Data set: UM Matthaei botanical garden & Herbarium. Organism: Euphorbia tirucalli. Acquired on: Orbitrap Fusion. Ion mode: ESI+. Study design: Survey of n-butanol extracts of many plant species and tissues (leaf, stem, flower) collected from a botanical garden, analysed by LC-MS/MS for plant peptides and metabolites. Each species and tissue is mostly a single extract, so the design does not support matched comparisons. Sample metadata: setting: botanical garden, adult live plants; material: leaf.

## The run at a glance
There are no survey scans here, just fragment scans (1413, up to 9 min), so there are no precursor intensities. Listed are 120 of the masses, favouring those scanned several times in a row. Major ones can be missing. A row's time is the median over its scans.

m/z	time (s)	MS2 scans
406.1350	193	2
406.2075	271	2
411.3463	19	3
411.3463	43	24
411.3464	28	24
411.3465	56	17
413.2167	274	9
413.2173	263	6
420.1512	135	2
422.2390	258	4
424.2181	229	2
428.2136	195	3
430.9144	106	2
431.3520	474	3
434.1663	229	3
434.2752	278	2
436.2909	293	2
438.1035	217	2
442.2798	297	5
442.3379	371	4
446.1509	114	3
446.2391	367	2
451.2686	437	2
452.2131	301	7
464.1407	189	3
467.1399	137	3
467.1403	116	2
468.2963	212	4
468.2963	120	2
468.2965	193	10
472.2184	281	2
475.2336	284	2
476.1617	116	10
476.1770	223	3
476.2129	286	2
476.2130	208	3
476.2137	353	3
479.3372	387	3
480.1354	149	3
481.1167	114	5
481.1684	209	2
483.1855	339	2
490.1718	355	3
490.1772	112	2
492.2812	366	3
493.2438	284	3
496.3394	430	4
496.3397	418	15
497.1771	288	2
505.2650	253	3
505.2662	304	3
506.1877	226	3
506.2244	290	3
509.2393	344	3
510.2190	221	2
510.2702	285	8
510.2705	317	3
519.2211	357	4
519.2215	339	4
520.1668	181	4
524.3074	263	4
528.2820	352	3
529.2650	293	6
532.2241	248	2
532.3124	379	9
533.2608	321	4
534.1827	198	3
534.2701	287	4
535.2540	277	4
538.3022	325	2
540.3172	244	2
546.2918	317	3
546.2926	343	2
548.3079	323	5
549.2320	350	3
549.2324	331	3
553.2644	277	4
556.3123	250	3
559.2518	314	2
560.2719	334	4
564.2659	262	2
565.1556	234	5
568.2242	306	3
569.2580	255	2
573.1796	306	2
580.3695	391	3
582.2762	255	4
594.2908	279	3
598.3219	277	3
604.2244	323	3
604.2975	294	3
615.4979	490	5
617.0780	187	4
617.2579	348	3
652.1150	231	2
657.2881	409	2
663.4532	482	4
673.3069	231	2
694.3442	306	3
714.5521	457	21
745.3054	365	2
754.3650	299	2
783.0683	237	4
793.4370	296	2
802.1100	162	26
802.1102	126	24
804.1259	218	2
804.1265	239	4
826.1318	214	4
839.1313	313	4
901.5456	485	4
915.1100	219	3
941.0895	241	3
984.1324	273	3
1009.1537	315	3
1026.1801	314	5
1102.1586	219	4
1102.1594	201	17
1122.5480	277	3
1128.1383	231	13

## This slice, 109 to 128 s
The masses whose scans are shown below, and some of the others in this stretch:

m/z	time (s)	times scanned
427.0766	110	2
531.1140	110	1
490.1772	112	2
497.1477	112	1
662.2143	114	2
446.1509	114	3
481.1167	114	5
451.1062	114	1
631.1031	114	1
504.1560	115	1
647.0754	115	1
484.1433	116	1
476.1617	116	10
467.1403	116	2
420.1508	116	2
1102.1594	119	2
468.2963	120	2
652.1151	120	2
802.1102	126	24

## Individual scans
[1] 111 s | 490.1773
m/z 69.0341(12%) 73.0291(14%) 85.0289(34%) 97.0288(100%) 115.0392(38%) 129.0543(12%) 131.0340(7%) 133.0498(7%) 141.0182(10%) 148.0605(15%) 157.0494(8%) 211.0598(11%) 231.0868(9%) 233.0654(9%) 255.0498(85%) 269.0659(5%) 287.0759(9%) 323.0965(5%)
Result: Likely formula C17H28O15 ([M+NH4]+, ion C17H32NO15+). Class: Organooxygen compounds.
Fragment ions:
- 69.0341 C4H5O+
- 73.0291 C3H5O2+
- 85.0289 C4H5O2+
- 97.0288 C5H5O2+
- 115.0392 C5H7O3+
- 129.0543 C6H9O3+
- 131.0340 C5H7O4+
- 133.0498 C5H9O4+
- 141.0182 C6H5O4+
- 157.0494 C7H9O4+
- 211.0598 C10H11O5+
- 231.0868 C10H15O6+
- 233.0654 C9H13O7+
- 255.0498 C11H11O7+
- 269.0659 C12H13O7+
- 323.0965 C12H19O10+

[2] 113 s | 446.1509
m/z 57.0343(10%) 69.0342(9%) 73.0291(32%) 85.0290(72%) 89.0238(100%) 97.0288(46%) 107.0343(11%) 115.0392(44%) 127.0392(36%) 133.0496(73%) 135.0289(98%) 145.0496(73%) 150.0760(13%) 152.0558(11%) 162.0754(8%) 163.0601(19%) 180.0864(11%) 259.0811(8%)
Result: Likely formula C15H24O14 ([M+NH4]+, ion C15H28NO14+).
Fragment ions:
- 57.0343 C3H5O+
- 69.0342 C4H5O+
- 73.0291 C3H5O2+
- 85.0290 C4H5O2+
- 89.0238 C3H5O3+
- 97.0288 C5H5O2+
- 107.0343 C3H7O4+
- 115.0392 C5H7O3+
- 133.0496 C5H9O4+
- 135.0289 C4H7O5+
- 145.0496 C6H9O4+
- 150.0760 C5H12NO4+
- 152.0558 C4H10NO5+
- 163.0601 C6H11O5+
- 180.0864 C6H14NO5+

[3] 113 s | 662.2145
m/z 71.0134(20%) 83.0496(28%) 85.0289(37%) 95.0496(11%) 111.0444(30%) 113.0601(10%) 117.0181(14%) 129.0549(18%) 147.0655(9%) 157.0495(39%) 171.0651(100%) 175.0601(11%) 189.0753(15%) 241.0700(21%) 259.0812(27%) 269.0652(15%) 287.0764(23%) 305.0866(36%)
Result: Likely formula C24H36O20 ([M+NH4]+, ion C24H40NO20+). Class: Organooxygen compounds.
Fragment ions:
- 71.0134 C3H3O2+
- 83.0496 C5H7O+
- 85.0289 C4H5O2+
- 95.0496 C6H7O+
- 111.0444 C6H7O2+
- 113.0601 C6H9O2+
- 117.0181 C4H5O4+
- 129.0549 C6H9O3+
- 147.0655 C6H11O4+
- 157.0495 C7H9O4+
- 171.0651 C8H11O4+
- 175.0601 C7H11O5+
- 189.0753 C8H13O5+
- 259.0812 C11H15O7+
- 269.0652 C12H13O7+
- 287.0764 C12H15O8+
- 305.0866 C12H17O9+

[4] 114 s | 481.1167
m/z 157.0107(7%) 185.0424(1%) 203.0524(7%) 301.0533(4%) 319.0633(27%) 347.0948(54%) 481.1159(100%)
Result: Likely formula C16H26O15 ([M+Na]+, ion C16H26NaO15+).
Fragment ions:
- 157.0107 C4H6NaO5+
- 203.0524 C6H12NaO6+
- 301.0533 C10H14NaO9+
- 319.0633 C10H16NaO10+
- 347.0948 C12H20NaO10+
- 481.1159 C16H26NaO15+ precursor
Ranked candidates for C16H26O15 [M+Na]+:
- O=C(O)CC(O)C(=O)OCC1OC(O)C(O)C(O)C1OC1OC(CO)C(O)C(O)C1O 0.13
- O=C(O)CC(O)C(=O)OCC1(OC2OC(CO)C(O)C(O)C2O)OC(CO)C(O)C1O 0.06
- O=C(O)CC(OC1OC(COC2OC(CO)C(O)C(O)C2O)C(O)C(O)C1O)C(=O)O 0.05
- something else 0.76

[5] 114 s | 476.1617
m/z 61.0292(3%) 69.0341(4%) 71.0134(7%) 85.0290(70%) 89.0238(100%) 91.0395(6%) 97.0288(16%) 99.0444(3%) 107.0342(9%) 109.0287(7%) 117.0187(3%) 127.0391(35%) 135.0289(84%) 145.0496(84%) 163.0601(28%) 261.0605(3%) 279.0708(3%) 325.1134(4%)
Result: Appears at about the same time as scan 4, and together they fit one molecule, C16H26O15, as [M+Na]+ there and [M+NH4]+ here. That would make the ion C16H30NO15+.
Fragment ions:
- 71.0134 C3H3O2+
- 85.0290 C4H5O2+
- 89.0238 C3H5O3+
- 91.0395 C3H7O3+
- 97.0288 C5H5O2+
- 107.0342 C3H7O4+
- 109.0287 C6H5O2+
- 135.0289 C4H7O5+
- 145.0496 C6H9O4+
- 163.0601 C6H11O5+
Ranked candidates for C16H26O15 [M+NH4]+:
- O=C(O)CC(O)C(=O)OCC1OC(O)C(O)C(O)C1OC1OC(CO)C(O)C(O)C1O 0.11
- O=C(O)CC(O)C(=O)OCC1(OC2OC(CO)C(O)C(O)C2O)OC(CO)C(O)C1O 0.05
- O=C(O)CC(O)C(=O)OCC1OC(OC2(CO)OC(CO)C(O)C2O)C(O)C(O)C1O (in silico) 0.04
- something else 0.80

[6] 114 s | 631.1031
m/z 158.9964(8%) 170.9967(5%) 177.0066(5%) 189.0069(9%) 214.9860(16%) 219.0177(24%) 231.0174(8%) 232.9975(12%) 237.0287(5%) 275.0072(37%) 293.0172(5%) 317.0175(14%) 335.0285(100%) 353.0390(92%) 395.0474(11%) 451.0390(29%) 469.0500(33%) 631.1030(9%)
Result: Tentative composition C30H24NaO14+. Another ion of the same compound would help confirm this.

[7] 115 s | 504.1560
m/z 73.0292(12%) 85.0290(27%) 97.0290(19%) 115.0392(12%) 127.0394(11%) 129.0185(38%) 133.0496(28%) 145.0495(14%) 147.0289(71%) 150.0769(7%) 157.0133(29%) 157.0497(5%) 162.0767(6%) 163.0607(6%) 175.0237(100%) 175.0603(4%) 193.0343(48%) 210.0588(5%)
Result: Likely formula C17H26O16 ([M+NH4]+, ion C17H30NO16+).
Fragment ions:
- 73.0292 C3H5O2+
- 85.0290 C4H5O2+
- 97.0290 C5H5O2+
- 115.0392 C5H7O3+
- 129.0185 C5H5O4+
- 133.0496 C5H9O4+
- 145.0495 C6H9O4+
- 147.0289 C5H7O5+
- 150.0769 C5H12NO4+
- 157.0133 C6H5O5+
- 157.0497 C7H9O4+
- 162.0767 C6H12NO4+
- 163.0607 C6H11O5+
- 175.0237 C6H7O6+
- 175.0603 C7H11O5+
- 193.0343 C6H9O7+

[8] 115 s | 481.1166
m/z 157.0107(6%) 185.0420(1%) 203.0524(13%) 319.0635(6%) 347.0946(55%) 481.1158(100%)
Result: Likely formula C16H26O15 ([M+Na]+, ion C16H26NaO15+).
Fragment ions:
- 157.0107 C4H6NaO5+
- 203.0524 C6H12NaO6+
- 319.0635 C10H16NaO10+
- 347.0946 C12H20NaO10+
- 481.1158 C16H26NaO15+ precursor
Ranked candidates for C16H26O15 [M+Na]+:
- O=C(O)CC(O)C(=O)OCC1OC(O)C(O)C(O)C1OC1OC(CO)C(O)C(O)C1O 0.13
- O=C(O)CC(O)C(=O)OCC1(OC2OC(CO)C(O)C(O)C2O)OC(CO)C(O)C1O 0.06
- O=C(O)CC(OC1OC(COC2OC(CO)C(O)C(O)C2O)C(O)C(O)C1O)C(=O)O 0.05
- something else 0.76

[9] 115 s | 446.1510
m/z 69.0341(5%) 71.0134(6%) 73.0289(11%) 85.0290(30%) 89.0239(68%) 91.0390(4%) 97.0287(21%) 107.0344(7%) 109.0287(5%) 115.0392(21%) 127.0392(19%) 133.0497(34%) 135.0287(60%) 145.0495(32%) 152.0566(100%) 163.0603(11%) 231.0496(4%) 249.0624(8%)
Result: Composition C15H28NO14+; not identified further.
Fragment ions:
- 69.0341 C4H5O+
- 71.0134 C3H3O2+
- 73.0289 C3H5O2+
- 85.0290 C4H5O2+
- 89.0239 C3H5O3+
- 97.0287 C5H5O2+
- 107.0344 C3H7O4+
- 109.0287 C6H5O2+
- 115.0392 C5H7O3+
- 133.0497 C5H9O4+
- 135.0287 C4H7O5+
- 145.0495 C6H9O4+
- 152.0566 C4H10NO5+
- 163.0603 C6H11O5+
- 249.0624 C9H13O8+

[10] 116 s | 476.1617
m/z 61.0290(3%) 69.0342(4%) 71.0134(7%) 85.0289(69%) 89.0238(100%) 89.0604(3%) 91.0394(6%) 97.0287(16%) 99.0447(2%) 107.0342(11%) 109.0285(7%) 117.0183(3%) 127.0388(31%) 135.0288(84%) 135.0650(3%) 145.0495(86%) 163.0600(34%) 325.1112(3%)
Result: Appears at about the same time as scan 4, and the two masses fit one molecule, C16H26O15, as [M+Na]+ there and [M+NH4]+ here. That would make the ion C16H30NO15+.
Fragment ions:
- 71.0134 C3H3O2+
- 85.0289 C4H5O2+
- 89.0238 C3H5O3+
- 91.0394 C3H7O3+
- 97.0287 C5H5O2+
- 107.0342 C3H7O4+
- 109.0285 C6H5O2+
- 135.0288 C4H7O5+
- 145.0495 C6H9O4+
- 163.0600 C6H11O5+
Ranked candidates for C16H26O15 [M+NH4]+:
- O=C(O)CC(O)C(=O)OCC1OC(O)C(O)C(O)C1OC1OC(CO)C(O)C(O)C1O 0.11
- O=C(O)CC(O)C(=O)OCC1(OC2OC(CO)C(O)C(O)C2O)OC(CO)C(O)C1O 0.05
- O=C(O)CC(O)C(=O)OCC1OC(OC2(CO)OC(CO)C(O)C2O)C(O)C(O)C1O (in silico) 0.04
- something else 0.80

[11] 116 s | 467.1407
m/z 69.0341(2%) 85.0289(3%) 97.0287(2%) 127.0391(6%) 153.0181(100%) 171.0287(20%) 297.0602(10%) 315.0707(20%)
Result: Likely formula C18H26O14 ([M+H]+, ion C18H27O14+).
Fragment ions:
- 153.0181 C7H5O4+
- 171.0287 C7H7O5+
- 315.0707 C13H15O9+
Ranked candidates for C18H26O14 [M+H]+:
- O=C(OCC1OC(OC(CO)C(O)(CO)CO)C(O)C(O)C1O)c1cc(O)c(O)c(O)c1 0.13
- O=C(OCC1OC(OCC(O)C(O)C(O)CO)C(O)C(O)C1O)c1cc(O)c(O)c(O)c1 (in silico) 0.09
- O=C(OCC1OC(OC(CO)C(O)C(O)CO)C(O)C(O)C1O)c1cc(O)c(O)c(O)c1 (in silico) 0.03
- something else 0.75

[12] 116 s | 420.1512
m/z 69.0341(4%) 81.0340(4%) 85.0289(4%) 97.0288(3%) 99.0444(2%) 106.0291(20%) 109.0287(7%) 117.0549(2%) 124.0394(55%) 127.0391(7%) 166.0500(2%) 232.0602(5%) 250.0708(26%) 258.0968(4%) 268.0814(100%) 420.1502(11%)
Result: Likely formula C17H25NO11 ([M+H]+, ion C17H26NO11+). Class: Fatty Acyls.
Fragment ions:
- 69.0341 C4H5O+
- 85.0289 C4H5O2+
- 106.0291 C6H4NO+
- 109.0287 C6H5O2+
- 124.0394 C6H6NO2+
- 268.0814 C12H14NO6+
- 420.1502 C17H26NO11+ precursor
Ranked candidates for C17H25NO11 [M+H]+:
- O=C(OCC1OC(OCC(O)C(O)C(O)CO)C(O)C(O)C1O)c1cccnc1 (in silico) 0.16
- O=C(OCC1OC(OC(C(O)CO)C(O)CO)C(O)C(O)C1O)c1cccnc1 (in silico) 0.03
- O=C(OCC1OC(OC(CO)C(O)C(O)CO)C(O)C(O)C1O)c1cccnc1 (in silico) 0.03
- something else 0.78

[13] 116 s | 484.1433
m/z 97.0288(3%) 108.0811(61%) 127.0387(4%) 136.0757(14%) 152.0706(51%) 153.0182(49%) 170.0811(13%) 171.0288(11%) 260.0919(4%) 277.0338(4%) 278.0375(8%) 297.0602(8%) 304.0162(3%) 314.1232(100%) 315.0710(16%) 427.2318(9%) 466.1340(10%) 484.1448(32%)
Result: Likely formula C21H25NO12 ([M+H]+, ion C21H26NO12+).
Fragment ions:
- 108.0811 C7H10N+
- 136.0757 C8H10NO+
- 152.0706 C8H10NO2+
- 153.0182 C7H5O4+
- 170.0811 C8H12NO3+
- 171.0288 C7H7O5+
- 277.0338 C13H9O7+
- 278.0375 C5H12NO12+
- 297.0602 C13H13O8+
- 314.1232 C14H20NO7+
- 315.0710 C13H15O9+
- 466.1340 C21H24NO11+ loss of H2O
- 484.1448 C21H26NO12+ precursor

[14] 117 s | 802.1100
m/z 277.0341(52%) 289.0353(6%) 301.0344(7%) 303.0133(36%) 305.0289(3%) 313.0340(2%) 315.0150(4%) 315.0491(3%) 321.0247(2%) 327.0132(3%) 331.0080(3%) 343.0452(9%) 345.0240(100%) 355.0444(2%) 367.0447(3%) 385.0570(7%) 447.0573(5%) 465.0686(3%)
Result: Likely formula C34H24O22 ([M+NH4]+, ion C34H28NO22+). Class: Tannins.
Fragment ions:
- 277.0341 C13H9O7+
- 289.0353 C14H9O7+
- 301.0344 C15H9O7+
- 343.0452 C17H11O8+
- 345.0240 C16H9O9+
- 385.0570 C19H13O9+
- 447.0573 C20H15O12+
Ranked candidates for C34H24O22 [M+NH4]+:
- Pedunculagin, O=C1OCC2OC(O)C3OC(=O)c4cc(O)c(O)c(O)c4-c4c(cc(O)c(O)c4O)C(=O)OC3C2OC(=O)c2cc(O)c(O)c(O)c2-c2c1cc(O)c(O)c2O 0.53
- Casuariin, O=C1OCC(O)C(C2OC(=O)c3cc(O)c(O)c(O)c3-c3c(O)c(O)c(O)c4c3C(=O)OC2C4O)OC(=O)c2cc(O)c(O)c(O)c2-c2c1cc(O)c(O)c2O 0.08
- something else 0.39

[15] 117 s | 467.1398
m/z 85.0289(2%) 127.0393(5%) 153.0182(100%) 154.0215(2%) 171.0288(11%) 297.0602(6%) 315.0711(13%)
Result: Likely formula C18H26O14 ([M+H]+, ion C18H27O14+).
Fragment ions:
- 153.0182 C7H5O4+
- 171.0288 C7H7O5+
- 315.0711 C13H15O9+
Ranked candidates for C18H26O14 [M+H]+:
- O=C(OCC1OC(OC(CO)C(O)(CO)CO)C(O)C(O)C1O)c1cc(O)c(O)c(O)c1 0.13
- O=C(OCC1OC(OCC(O)C(O)C(O)CO)C(O)C(O)C1O)c1cc(O)c(O)c(O)c1 (in silico) 0.09
- O=C(OCC1OC(OC(CO)C(O)C(O)CO)C(O)C(O)C1O)c1cc(O)c(O)c(O)c1 (in silico) 0.03
- something else 0.75

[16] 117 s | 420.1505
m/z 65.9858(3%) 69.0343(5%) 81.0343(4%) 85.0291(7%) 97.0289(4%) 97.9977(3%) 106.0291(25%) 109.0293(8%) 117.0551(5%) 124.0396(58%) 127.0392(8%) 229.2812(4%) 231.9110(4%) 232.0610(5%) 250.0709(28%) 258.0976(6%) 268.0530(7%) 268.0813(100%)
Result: Likely formula C17H25NO11 ([M+H]+, ion C17H26NO11+). Class: Fatty Acyls.
Fragment ions:
- 69.0343 C4H5O+
- 81.0343 C5H5O+
- 85.0291 C4H5O2+
- 97.0289 C5H5O2+
- 106.0291 C6H4NO+
- 109.0293 C6H5O2+
- 117.0551 C5H9O3+
- 124.0396 C6H6NO2+
- 258.0976 C11H16NO6+
- 268.0813 C12H14NO6+
Ranked candidates for C17H25NO11 [M+H]+:
- O=C(OCC1OC(OCC(O)C(O)C(O)CO)C(O)C(O)C1O)c1cccnc1 (in silico) 0.16
- O=C(OCC1OC(OC(C(O)CO)C(O)CO)C(O)C(O)C1O)c1cccnc1 (in silico) 0.03
- O=C(OCC1OC(OC(CO)C(O)C(O)CO)C(O)C(O)C1O)c1cccnc1 (in silico) 0.03
- something else 0.78

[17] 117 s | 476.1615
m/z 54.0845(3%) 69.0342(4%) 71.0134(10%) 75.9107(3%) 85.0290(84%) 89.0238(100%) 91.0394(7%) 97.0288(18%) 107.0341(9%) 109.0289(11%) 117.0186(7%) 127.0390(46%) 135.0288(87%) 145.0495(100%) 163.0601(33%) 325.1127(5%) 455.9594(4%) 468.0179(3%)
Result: Elutes with scan 4, and the two masses fit one molecule, C16H26O15, as [M+Na]+ there and [M+NH4]+ here. So this ion is probably C16H30NO15+.
Fragment ions:
- 69.0342 C4H5O+
- 71.0134 C3H3O2+
- 85.0290 C4H5O2+
- 89.0238 C3H5O3+
- 91.0394 C3H7O3+
- 97.0288 C5H5O2+
- 107.0341 C3H7O4+
- 109.0289 C6H5O2+
- 117.0186 C4H5O4+
- 135.0288 C4H7O5+
- 145.0495 C6H9O4+
- 163.0601 C6H11O5+
- 325.1127 C12H21O10+
Ranked candidates for C16H26O15 [M+NH4]+:
- O=C(O)CC(O)C(=O)OCC1OC(O)C(O)C(O)C1OC1OC(CO)C(O)C(O)C1O 0.11
- O=C(O)CC(O)C(=O)OCC1(OC2OC(CO)C(O)C(O)C2O)OC(CO)C(O)C1O 0.05
- O=C(O)CC(O)C(=O)OCC1OC(OC2(CO)OC(CO)C(O)C2O)C(O)C(O)C1O (in silico) 0.04
- something else 0.80

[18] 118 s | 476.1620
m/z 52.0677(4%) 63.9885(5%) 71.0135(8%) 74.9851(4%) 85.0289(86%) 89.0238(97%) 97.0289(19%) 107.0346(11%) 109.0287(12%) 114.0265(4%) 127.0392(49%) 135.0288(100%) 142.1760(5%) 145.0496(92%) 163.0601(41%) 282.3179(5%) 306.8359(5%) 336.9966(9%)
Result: Appears at about the same time as scan 4, and together they fit one molecule, C16H26O15, as [M+Na]+ there and [M+NH4]+ here. So this ion is probably C16H30NO15+.
Fragment ions:
- 71.0135 C3H3O2+
- 85.0289 C4H5O2+
- 89.0238 C3H5O3+
- 97.0289 C5H5O2+
- 107.0346 C3H7O4+
- 109.0287 C6H5O2+
- 135.0288 C4H7O5+
- 145.0496 C6H9O4+
- 163.0601 C6H11O5+
Ranked candidates for C16H26O15 [M+NH4]+:
- O=C(O)CC(O)C(=O)OCC1OC(O)C(O)C(O)C1OC1OC(CO)C(O)C(O)C1O 0.11
- O=C(O)CC(O)C(=O)OCC1(OC2OC(CO)C(O)C(O)C2O)OC(CO)C(O)C1O 0.05
- O=C(O)CC(O)C(=O)OCC1OC(OC2(CO)OC(CO)C(O)C2O)C(O)C(O)C1O (in silico) 0.04
- something else 0.80

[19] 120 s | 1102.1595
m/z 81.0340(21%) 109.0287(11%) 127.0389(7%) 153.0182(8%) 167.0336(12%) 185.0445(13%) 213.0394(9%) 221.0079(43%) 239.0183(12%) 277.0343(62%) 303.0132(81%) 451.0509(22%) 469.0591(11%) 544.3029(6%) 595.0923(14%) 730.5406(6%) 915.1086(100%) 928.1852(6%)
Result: Likely formula C46H36O31 ([M+NH4]+, ion C46H40NO31+). Class: Tannins.
Fragment ions:
- 81.0340 C5H5O+
- 109.0287 C6H5O2+
- 153.0182 C7H5O4+
- 167.0336 C8H7O4+
- 185.0445 C8H9O5+
- 213.0394 C9H9O6+
- 239.0183 C10H7O7+
- 277.0343 C13H9O7+
- 451.0509 C19H15O13+
- 915.1086 C39H31O26+
Ranked candidates for C46H36O31 [M+NH4]+:
- O=C(OC1OC2COC(=O)c3cc(O)c(O)c(O)c3-c3c(cc(O)c(O)c3O)C(=O)OC3C2OC(=O)C24CC5(O)OC6(OCC(O)C6O)C2OC2(O)C4c4c(cc(O)c(O)c4OC52O)C(=O)OC13)c1cc(O)c(O)c(O)c1 0.14
- O=C(OC1OC2COC(=O)c3cc(O)c(O)c(O)c3-c3c(cc(O)c(O)c3O)C(=O)OC3C2OC(=O)C24CC5(O)OC6(OCC(O)C6O)C2OC5(O)C2(O)Oc5c(O)c(O)cc(c5C42)C(=O)OC13)c1cc(O)c(O)c(O)c1 0.08
- something else 0.78

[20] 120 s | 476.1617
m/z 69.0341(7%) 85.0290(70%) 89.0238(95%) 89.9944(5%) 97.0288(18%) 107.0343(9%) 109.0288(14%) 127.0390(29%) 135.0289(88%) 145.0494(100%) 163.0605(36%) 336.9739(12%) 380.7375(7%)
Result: Elutes with scan 4, and together they fit one molecule, C16H26O15, as [M+Na]+ there and [M+NH4]+ here. That would make the ion C16H30NO15+.
Fragment ions:
- 69.0341 C4H5O+
- 85.0290 C4H5O2+
- 89.0238 C3H5O3+
- 97.0288 C5H5O2+
- 107.0343 C3H7O4+
- 109.0288 C6H5O2+
- 135.0289 C4H7O5+
- 145.0494 C6H9O4+
- 163.0605 C6H11O5+
Ranked candidates for C16H26O15 [M+NH4]+:
- O=C(O)CC(O)C(=O)OCC1OC(O)C(O)C(O)C1OC1OC(CO)C(O)C(O)C1O 0.11
- O=C(O)CC(O)C(=O)OCC1(OC2OC(CO)C(O)C(O)C2O)OC(CO)C(O)C1O 0.05
- O=C(O)CC(O)C(=O)OCC1OC(OC2(CO)OC(CO)C(O)C2O)C(O)C(O)C1O (in silico) 0.04
- something else 0.80

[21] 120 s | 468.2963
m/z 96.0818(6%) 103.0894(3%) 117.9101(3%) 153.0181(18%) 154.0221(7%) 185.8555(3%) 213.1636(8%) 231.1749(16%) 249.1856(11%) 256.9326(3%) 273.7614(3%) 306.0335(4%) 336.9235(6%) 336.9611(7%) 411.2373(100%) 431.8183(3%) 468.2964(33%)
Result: Candidate ion formulas, none certain: C25H42NO7+, score 0.61. Assuming C25H42NO7+: peaks explained: 411.2373 C22H35O7+, 249.1856 C16H25O2+, 231.1749 C16H23O+, 213.1636 C16H21+, 153.0181 C7H5O4+.

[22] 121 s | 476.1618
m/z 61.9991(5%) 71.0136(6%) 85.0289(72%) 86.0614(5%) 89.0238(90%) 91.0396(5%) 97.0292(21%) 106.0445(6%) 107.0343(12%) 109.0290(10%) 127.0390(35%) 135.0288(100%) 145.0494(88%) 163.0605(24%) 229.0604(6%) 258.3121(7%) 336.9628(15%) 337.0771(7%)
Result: Elutes with scan 4, and the two masses fit one molecule, C16H26O15, as [M+Na]+ there and [M+NH4]+ here. So this ion is probably C16H30NO15+.
Fragment ions:
- 71.0136 C3H3O2+
- 85.0289 C4H5O2+
- 89.0238 C3H5O3+
- 91.0396 C3H7O3+
- 97.0292 C5H5O2+
- 107.0343 C3H7O4+
- 109.0290 C6H5O2+
- 135.0288 C4H7O5+
- 145.0494 C6H9O4+
- 163.0605 C6H11O5+
Ranked candidates for C16H26O15 [M+NH4]+:
- O=C(O)CC(O)C(=O)OCC1OC(O)C(O)C(O)C1OC1OC(CO)C(O)C(O)C1O 0.11
- O=C(O)CC(O)C(=O)OCC1(OC2OC(CO)C(O)C(O)C2O)OC(CO)C(O)C1O 0.05
- O=C(O)CC(O)C(=O)OCC1OC(OC2(CO)OC(CO)C(O)C2O)C(O)C(O)C1O (in silico) 0.04
- something else 0.80

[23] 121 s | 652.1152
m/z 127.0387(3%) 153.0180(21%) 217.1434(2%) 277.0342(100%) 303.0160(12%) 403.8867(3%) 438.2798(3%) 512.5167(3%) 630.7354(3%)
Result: Likely formula C27H22O18 ([M+NH4]+, ion C27H26NO18+). Class: Tannins.
Fragment ions:
- 153.0180 C7H5O4+
- 277.0342 C13H9O7+
Ranked candidates for C27H22O18 [M+NH4]+:
- Strictinin, O=C(OC1OC2COC(=O)c3cc(O)c(O)c(O)c3-c3c(cc(O)c(O)c3O)C(=O)OC2C(O)C1O)c1cc(O)c(O)c(O)c1 0.10
- sanguiin h4, O=C(OC1OC(CO)C(O)C2OC(=O)c3cc(O)c(O)c(O)c3-c3c(cc(O)c(O)c3O)C(=O)OC12)c1cc(O)c(O)c(O)c1 0.05
- O=C(OC1C(O)OC2COC(=O)c3cc(O)c(O)c(O)c3-c3c(cc(O)c(O)c3O)C(=O)OC2C1O)c1cc(O)c(O)c(O)c1 0.04
- Hippomannin A, O=CC(OC(=O)c1cc(O)c(O)c(O)c1)C(O)C1OC(=O)c2cc(O)c(O)c(O)c2-c2c(cc(O)c(O)c2O)C(=O)OCC1O 0.04
- something else 0.77

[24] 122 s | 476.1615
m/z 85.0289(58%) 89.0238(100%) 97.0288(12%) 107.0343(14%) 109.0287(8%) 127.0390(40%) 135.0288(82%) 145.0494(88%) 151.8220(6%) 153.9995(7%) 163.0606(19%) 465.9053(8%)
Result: Comes out with scan 4, and together they fit one molecule, C16H26O15, as [M+Na]+ there and [M+NH4]+ here. So this ion is probably C16H30NO15+.
Fragment ions:
- 85.0289 C4H5O2+
- 89.0238 C3H5O3+
- 97.0288 C5H5O2+
- 107.0343 C3H7O4+
- 109.0287 C6H5O2+
- 135.0288 C4H7O5+
- 145.0494 C6H9O4+
- 153.9995 C2H4NO7+
- 163.0606 C6H11O5+
Ranked candidates for C16H26O15 [M+NH4]+:
- O=C(O)CC(O)C(=O)OCC1OC(O)C(O)C(O)C1OC1OC(CO)C(O)C(O)C1O 0.11
- O=C(O)CC(O)C(=O)OCC1(OC2OC(CO)C(O)C(O)C2O)OC(CO)C(O)C1O 0.05
- O=C(O)CC(O)C(=O)OCC1OC(OC2(CO)OC(CO)C(O)C2O)C(O)C(O)C1O (in silico) 0.04
- something else 0.80

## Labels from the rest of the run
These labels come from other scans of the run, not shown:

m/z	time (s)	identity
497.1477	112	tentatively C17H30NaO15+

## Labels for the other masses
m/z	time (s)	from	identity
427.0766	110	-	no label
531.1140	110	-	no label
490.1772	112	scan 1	probably C17H28O15 [M+NH4]+
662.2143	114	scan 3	probably C24H36O20 [M+NH4]+
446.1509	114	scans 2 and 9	probably C15H24O14 [M+NH4]+
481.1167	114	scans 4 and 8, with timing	probably [M+Na]+ of the molecule that gives 476.1617 (C16H26O15)
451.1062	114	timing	probably [M+Na]+ of the molecule that gives 446.1509 (C15H24O14)
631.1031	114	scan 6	tentatively C30H24NaO14+
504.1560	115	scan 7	probably C17H26O16 [M+NH4]+
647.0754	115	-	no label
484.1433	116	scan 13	probably C21H25NO12 [M+H]+
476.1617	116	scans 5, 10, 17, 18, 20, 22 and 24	probably C16H26O15 [M+NH4]+
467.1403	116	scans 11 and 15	probably C18H26O14 [M+H]+
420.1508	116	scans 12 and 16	probably C17H25NO11 [M+H]+
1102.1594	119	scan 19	probably C46H36O31 [M+NH4]+
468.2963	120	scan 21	no label
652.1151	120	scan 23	probably C27H22O18 [M+NH4]+
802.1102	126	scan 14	probably C34H24O22 [M+NH4]+

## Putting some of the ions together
- At 114 s, 2 masses probably come from one molecule, C15H24O14: 446.1509 [M+NH4]+ and 451.1062 [M+Na]+.
- At 116 s, 2 masses probably come from one molecule, C16H26O15: 476.1617 [M+NH4]+ and 481.1167 [M+Na]+.